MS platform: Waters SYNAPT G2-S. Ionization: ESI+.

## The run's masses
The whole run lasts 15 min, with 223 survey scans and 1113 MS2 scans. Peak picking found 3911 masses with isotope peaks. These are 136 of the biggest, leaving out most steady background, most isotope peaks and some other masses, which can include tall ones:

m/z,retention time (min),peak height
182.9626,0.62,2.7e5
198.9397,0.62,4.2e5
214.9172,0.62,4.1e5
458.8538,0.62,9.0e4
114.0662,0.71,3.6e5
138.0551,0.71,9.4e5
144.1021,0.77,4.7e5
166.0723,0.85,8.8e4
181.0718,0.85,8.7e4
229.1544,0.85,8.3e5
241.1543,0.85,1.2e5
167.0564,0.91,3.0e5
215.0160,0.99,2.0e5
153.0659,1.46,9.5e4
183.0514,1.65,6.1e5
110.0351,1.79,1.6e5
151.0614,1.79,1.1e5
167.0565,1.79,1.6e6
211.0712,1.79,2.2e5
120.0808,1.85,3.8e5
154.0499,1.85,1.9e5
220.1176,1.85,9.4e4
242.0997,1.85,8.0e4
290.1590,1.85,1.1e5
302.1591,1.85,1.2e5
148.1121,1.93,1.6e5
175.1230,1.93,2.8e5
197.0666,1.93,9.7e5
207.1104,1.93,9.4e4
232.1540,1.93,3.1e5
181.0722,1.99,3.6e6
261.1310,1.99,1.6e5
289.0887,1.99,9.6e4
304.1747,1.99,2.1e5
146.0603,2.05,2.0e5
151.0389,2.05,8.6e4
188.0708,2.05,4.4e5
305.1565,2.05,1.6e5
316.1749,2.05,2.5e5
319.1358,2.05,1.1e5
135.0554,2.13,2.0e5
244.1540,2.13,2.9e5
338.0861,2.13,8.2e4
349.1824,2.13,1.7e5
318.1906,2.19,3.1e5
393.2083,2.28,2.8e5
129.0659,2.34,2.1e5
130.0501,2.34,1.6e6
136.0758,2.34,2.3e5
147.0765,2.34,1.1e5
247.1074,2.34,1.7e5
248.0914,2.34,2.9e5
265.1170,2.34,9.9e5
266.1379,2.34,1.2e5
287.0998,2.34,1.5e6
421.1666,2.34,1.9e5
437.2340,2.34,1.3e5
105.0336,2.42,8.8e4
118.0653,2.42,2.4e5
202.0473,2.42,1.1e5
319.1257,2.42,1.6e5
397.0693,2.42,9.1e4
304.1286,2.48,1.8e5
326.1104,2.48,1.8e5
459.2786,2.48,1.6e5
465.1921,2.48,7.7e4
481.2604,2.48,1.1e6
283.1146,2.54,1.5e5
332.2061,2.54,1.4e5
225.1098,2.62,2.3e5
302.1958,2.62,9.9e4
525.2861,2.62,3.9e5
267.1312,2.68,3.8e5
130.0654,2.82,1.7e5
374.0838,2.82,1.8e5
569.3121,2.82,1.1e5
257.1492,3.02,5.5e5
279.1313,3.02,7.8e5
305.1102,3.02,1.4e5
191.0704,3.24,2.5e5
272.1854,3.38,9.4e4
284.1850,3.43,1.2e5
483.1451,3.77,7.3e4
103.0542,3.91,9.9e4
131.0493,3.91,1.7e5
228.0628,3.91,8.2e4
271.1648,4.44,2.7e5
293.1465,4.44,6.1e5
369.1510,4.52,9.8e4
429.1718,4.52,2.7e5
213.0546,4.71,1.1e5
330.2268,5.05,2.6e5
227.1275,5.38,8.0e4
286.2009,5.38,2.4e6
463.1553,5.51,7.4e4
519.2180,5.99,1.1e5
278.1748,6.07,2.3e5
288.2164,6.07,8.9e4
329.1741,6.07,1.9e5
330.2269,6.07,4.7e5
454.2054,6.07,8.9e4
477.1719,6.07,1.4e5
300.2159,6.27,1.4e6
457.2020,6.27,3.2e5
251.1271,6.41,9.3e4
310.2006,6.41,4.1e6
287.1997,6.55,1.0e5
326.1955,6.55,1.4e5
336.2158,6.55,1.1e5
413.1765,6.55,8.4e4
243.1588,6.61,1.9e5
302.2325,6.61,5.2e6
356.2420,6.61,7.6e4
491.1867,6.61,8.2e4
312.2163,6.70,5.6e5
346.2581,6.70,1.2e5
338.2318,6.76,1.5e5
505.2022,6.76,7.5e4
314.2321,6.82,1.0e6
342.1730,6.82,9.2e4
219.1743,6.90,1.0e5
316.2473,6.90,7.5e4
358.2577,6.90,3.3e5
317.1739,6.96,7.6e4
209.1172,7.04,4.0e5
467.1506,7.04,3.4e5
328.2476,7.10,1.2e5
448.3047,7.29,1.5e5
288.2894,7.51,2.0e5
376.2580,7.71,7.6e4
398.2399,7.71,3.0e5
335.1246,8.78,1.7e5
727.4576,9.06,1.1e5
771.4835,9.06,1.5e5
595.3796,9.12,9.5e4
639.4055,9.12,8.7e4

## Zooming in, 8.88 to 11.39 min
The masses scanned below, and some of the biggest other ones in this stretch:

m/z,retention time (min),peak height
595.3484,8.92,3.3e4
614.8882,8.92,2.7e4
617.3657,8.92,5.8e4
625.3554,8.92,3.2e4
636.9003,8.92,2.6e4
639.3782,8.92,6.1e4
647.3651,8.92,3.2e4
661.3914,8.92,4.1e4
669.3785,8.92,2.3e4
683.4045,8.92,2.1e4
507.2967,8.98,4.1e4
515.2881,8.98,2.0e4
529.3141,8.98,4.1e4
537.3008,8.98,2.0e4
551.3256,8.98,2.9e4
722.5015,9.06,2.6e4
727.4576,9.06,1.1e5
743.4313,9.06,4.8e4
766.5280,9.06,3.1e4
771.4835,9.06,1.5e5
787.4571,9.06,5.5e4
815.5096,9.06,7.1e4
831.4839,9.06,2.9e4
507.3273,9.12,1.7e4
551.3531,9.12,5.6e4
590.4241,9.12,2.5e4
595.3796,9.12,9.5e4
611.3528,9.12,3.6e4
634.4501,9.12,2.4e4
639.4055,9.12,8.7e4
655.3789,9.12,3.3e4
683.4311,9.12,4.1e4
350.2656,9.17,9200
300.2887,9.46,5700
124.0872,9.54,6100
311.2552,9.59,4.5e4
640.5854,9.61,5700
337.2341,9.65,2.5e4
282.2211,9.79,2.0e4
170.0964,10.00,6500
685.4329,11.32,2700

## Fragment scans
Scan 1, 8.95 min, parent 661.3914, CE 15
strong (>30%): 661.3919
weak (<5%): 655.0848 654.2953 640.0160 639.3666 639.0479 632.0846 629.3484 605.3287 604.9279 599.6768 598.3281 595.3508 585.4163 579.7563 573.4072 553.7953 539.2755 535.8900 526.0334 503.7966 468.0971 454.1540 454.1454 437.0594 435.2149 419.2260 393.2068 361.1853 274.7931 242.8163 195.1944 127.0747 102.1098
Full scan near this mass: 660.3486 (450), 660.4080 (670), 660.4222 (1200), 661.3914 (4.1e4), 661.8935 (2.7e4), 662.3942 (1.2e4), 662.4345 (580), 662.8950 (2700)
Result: Likely multiply charged ion. This ion alone may not settle the call.

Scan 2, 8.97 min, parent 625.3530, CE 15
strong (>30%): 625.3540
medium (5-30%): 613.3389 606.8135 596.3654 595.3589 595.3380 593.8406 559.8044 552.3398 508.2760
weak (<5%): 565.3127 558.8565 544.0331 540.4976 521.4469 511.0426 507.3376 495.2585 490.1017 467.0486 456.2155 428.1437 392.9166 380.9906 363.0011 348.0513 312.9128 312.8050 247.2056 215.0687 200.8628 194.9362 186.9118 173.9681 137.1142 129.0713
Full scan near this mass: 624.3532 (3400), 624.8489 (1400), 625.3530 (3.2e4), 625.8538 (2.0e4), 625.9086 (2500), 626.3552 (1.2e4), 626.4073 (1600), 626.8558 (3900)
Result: Likely multiply charged ion. This ion alone may not settle the call.

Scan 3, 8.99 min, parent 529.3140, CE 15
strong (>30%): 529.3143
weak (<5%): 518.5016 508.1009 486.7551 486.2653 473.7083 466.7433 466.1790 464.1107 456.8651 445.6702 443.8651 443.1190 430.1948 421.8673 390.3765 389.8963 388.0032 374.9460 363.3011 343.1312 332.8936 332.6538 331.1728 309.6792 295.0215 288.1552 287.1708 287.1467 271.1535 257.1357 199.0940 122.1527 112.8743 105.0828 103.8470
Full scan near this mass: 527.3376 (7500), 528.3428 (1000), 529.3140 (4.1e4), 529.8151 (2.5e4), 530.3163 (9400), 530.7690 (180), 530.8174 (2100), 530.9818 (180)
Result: Ion formula probably C29H46NaO7+. This ion alone may not settle the call.

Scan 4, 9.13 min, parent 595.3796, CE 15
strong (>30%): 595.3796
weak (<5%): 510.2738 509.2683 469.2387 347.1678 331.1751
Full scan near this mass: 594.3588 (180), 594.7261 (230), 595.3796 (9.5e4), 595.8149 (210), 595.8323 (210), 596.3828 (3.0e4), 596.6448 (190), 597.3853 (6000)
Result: Ion formula probably C31H56NaO9+. This ion alone may not settle the call.

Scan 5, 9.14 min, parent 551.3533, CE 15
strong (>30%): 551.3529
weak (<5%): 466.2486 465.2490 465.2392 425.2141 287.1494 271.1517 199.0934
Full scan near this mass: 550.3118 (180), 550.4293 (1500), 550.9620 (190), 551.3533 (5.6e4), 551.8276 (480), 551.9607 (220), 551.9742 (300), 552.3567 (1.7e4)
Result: Likely formula C29H52O8 ([M+Na]+, ion C29H52NaO8+). Class: Benzene and substituted derivatives. A better scan would help confirm this.
Possible structures for C29H52O8 [M+Na]+ (probability): CCCCCCC(C)(C)c1ccc(OCCOCCOCCOCCOCCOCCOCCO)cc1, p=0.43 | CCC(C)(C)CC(C)(C)c1ccc(OCCOCCOCCOCCOCCOCCOCCO)cc1 (in silico), p=0.03 | something else, p=0.54

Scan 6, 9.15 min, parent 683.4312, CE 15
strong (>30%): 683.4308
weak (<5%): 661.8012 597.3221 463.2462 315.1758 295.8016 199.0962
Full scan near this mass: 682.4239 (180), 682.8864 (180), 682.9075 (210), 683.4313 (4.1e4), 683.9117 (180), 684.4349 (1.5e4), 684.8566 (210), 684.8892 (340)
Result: Ion formula probably C37H63O11+. A better scan would help confirm this.

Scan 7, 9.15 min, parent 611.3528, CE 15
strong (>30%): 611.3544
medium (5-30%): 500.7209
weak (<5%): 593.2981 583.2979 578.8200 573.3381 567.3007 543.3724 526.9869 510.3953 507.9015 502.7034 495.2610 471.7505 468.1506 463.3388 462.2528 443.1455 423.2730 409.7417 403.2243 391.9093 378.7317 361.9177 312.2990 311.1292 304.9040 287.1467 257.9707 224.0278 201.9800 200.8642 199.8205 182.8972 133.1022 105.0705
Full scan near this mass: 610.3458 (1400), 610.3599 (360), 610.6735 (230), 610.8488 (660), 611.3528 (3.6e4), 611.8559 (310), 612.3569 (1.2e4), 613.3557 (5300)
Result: Appears at about the same time as scan 4, and together they fit one molecule, C31H56O9, as [M+Na]+ there and [M+K]+ here. So this ion is probably C31H56KO9+.

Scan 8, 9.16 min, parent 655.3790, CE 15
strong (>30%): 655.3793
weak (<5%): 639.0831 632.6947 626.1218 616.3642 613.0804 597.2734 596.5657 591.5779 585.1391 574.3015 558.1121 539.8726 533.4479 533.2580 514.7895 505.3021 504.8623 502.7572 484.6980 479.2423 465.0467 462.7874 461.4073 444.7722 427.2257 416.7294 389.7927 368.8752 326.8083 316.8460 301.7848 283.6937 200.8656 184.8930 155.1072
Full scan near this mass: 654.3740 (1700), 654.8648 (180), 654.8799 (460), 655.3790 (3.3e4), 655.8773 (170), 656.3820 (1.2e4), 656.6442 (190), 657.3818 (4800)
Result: Ion formula probably C33H60KO10+. This ion alone may not settle the call.

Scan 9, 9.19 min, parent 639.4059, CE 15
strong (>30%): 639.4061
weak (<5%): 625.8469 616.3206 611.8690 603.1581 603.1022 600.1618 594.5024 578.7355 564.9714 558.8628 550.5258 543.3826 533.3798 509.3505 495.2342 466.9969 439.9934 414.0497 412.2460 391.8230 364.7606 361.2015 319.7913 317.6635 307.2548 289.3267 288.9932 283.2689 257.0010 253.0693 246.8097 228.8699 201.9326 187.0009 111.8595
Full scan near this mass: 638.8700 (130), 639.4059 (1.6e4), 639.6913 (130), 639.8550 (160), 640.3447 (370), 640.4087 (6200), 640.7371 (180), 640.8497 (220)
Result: Elutes with scan 8, and the two masses fit one molecule, C33H60O10, as [M+K]+ there and [M+Na]+ here. From this scan alone: Ion formula probably C35H59O10+. A better scan would help confirm this.

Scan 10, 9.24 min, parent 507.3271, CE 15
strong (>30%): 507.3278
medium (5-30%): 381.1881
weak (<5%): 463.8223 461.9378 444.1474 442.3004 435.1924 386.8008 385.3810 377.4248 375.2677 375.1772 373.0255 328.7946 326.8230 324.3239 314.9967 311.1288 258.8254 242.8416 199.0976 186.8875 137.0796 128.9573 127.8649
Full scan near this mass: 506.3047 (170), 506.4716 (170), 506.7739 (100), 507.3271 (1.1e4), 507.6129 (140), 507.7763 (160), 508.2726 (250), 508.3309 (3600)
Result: Ion formula probably C29H47O7+. A better scan would help confirm this.

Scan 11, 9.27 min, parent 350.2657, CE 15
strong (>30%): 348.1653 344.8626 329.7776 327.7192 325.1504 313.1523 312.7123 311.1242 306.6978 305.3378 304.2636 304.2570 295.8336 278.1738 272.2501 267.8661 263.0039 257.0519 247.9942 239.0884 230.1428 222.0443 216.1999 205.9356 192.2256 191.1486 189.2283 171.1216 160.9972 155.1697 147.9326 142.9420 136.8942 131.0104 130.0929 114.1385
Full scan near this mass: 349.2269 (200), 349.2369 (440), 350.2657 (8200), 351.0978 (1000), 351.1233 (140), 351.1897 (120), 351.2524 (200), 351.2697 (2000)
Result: Ion formula probably C19H37NNaO3+. This ion alone may not settle the call. Some main peaks are unassigned, so the spectrum may be mixed.

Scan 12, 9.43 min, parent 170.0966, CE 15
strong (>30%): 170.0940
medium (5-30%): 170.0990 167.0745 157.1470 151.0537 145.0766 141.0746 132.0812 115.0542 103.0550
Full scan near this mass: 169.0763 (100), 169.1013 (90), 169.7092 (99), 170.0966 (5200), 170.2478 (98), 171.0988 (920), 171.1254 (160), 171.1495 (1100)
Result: Assigned product ions: 132.0812 C9H10N+, 115.0542 C9H7+, 103.0550 C8H7+. Ion formula probably C12H12N+.

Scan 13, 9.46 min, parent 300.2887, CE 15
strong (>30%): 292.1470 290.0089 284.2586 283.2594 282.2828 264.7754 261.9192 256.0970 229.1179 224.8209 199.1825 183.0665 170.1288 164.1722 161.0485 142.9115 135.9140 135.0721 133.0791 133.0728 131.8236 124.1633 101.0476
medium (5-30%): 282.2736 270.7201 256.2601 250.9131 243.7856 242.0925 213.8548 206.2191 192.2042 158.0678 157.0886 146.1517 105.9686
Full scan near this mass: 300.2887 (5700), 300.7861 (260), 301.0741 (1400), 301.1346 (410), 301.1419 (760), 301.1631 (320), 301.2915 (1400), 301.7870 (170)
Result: Ion formula probably C18H38NO2+. Some main peaks are unassigned, so the spectrum may be mixed.

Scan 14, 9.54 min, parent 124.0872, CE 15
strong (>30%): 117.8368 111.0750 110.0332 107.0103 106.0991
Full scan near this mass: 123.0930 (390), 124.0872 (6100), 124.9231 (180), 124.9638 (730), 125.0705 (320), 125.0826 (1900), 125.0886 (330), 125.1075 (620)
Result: Composition C6H10N3+; not identified further. A better scan would help confirm this. Some main peaks are unassigned, so the spectrum may be mixed.

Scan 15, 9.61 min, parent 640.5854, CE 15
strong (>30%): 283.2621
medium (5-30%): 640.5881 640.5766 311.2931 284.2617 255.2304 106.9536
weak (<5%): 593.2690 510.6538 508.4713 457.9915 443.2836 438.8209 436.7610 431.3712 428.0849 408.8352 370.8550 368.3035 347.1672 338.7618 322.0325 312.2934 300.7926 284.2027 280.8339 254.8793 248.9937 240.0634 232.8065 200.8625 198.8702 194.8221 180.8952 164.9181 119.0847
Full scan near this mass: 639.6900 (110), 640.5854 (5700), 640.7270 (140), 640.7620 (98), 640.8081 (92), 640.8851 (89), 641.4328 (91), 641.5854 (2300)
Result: Fragment formulas: 311.2931 C20H39O2+, 283.2621 C18H35O2+, 255.2304 C16H31O2+. Ion formula probably C39H78NO5+.

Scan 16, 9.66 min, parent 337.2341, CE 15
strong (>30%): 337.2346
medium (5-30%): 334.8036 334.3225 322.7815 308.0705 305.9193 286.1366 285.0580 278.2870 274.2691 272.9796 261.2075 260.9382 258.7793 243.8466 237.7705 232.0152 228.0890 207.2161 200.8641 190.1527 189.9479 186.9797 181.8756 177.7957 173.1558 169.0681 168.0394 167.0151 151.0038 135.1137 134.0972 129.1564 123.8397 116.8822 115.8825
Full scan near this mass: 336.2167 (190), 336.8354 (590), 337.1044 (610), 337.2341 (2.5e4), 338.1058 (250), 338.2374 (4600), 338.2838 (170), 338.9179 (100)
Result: Ion formula probably C18H34NaO4+. This ion alone may not settle the call. Some main peaks are unassigned, so the spectrum may be mixed.

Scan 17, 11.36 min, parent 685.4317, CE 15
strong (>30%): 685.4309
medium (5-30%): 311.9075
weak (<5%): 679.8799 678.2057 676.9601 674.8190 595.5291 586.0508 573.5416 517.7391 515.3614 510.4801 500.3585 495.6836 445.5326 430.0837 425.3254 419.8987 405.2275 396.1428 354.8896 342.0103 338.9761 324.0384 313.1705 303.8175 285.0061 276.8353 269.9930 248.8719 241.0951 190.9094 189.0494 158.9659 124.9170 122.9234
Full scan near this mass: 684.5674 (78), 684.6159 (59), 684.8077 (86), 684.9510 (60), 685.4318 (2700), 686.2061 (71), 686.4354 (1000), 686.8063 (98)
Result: Composition C42H63NaO4P+; not identified further. This ion alone may not settle the call.

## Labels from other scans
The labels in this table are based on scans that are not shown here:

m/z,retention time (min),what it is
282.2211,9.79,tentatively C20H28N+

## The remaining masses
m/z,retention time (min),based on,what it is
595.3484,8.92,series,"likely an ethoxylated polymer, in a series with steps of C2H4O"
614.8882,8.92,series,"likely an ethoxylated polymer, in a series with steps of C2H4O"
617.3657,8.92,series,"likely an ethoxylated polymer, in a series with steps of C2H4O"
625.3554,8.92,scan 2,"probably a multiply charged ion, in a PEG-type series, so probably a contaminant"
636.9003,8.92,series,"likely an ethoxylated polymer, in a series with steps of C2H4O"
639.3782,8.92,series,"likely an ethoxylated polymer, in a series with steps of C2H4O"
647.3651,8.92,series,"likely an ethoxylated polymer, in a series with steps of C2H4O"
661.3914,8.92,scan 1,"probably a multiply charged ion, in a PEG-type series, so probably a contaminant"
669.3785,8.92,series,"likely an ethoxylated polymer, in a series with steps of C2H4O"
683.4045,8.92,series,"likely an ethoxylated polymer, in a series with steps of C2H4O"
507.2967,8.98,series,"likely an ethoxylated polymer, in a series with steps of C2H4O"
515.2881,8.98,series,"likely an ethoxylated polymer, in a series with steps of C2H4O"
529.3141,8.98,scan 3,"tentatively C29H46NaO7+, in a PEG-type series, so probably a contaminant"
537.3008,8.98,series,"likely an ethoxylated polymer, in a series with steps of C2H4O"
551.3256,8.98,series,"likely an ethoxylated polymer, in a series with steps of C2H4O"
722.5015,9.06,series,"likely an ethoxylated polymer, in a series with steps of C2H4O"
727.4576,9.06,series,"likely an ethoxylated polymer, in a series with steps of C2H4O"
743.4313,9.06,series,"likely an ethoxylated polymer, in a series with steps of C2H4O"
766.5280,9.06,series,"likely an ethoxylated polymer, in a series with steps of C2H4O"
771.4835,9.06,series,"likely an ethoxylated polymer, in a series with steps of C2H4O"
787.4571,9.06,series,"likely an ethoxylated polymer, in a series with steps of C2H4O"
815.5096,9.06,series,"likely an ethoxylated polymer, in a series with steps of C2H4O"
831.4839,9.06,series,"likely an ethoxylated polymer, in a series with steps of C2H4O"
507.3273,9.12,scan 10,"tentatively C29H47O7+, in a PEG-type series, so probably a contaminant"
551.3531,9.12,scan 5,"probably C29H52O8 [M+Na]+, in a PEG-type series, so probably a contaminant"
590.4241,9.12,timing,"probably [M+NH4]+ of the molecule that gives 595.3796 (tentatively C31H56O9), in a PEG-type series, so probably a contaminant"
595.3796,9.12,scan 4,"tentatively C31H56NaO9+, which with 590.4241 and 611.3528 fits [M+Na]+ of C31H56O9, in a PEG-type series, so probably a contaminant"
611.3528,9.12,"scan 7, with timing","probably [M+K]+ of the molecule that gives 595.3796 (tentatively C31H56O9), in a PEG-type series, so probably a contaminant"
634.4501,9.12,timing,"probably [M+NH4]+ of the molecule that gives 655.3789 (tentatively C33H60O10), in a PEG-type series, so probably a contaminant"
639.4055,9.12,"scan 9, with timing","tentatively C35H59O10+, though it may just be [M+Na]+ of the molecule that gives 655.3789 (tentatively C33H60O10)"
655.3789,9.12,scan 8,"tentatively C33H60KO10+, which with 634.4501 fits [M+K]+ of C33H60O10, in a PEG-type series, so probably a contaminant"
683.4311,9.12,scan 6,"tentatively C37H63O11+, in a PEG-type series, so probably a contaminant"
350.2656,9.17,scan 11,tentatively C19H37NNaO3+ (the spectrum may be mixed)
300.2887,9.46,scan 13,tentatively C18H38NO2+ (the spectrum may be mixed)
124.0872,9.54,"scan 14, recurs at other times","probably C6H10N3+ (the spectrum may be mixed) (perhaps background, or a peak's tail)"
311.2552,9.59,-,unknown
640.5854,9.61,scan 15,tentatively C39H78NO5+
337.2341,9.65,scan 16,tentatively C18H34NaO4+ (the spectrum may be mixed)
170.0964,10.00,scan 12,tentatively C12H12N+
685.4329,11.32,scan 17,probably C42H63NaO4P+

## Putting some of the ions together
- At 9.12 min, 3 masses probably come from one molecule, C31H56O9, in a PEG-type series, so probably a contaminant: 595.3796 [M+Na]+, 590.4241 [M+NH4]+ and 611.3528 [M+K]+.
- At 9.12 min, 2 masses probably come from one molecule, C33H60O10, in a PEG-type series, so probably a contaminant: 655.3789 [M+K]+ and 634.4501 [M+NH4]+.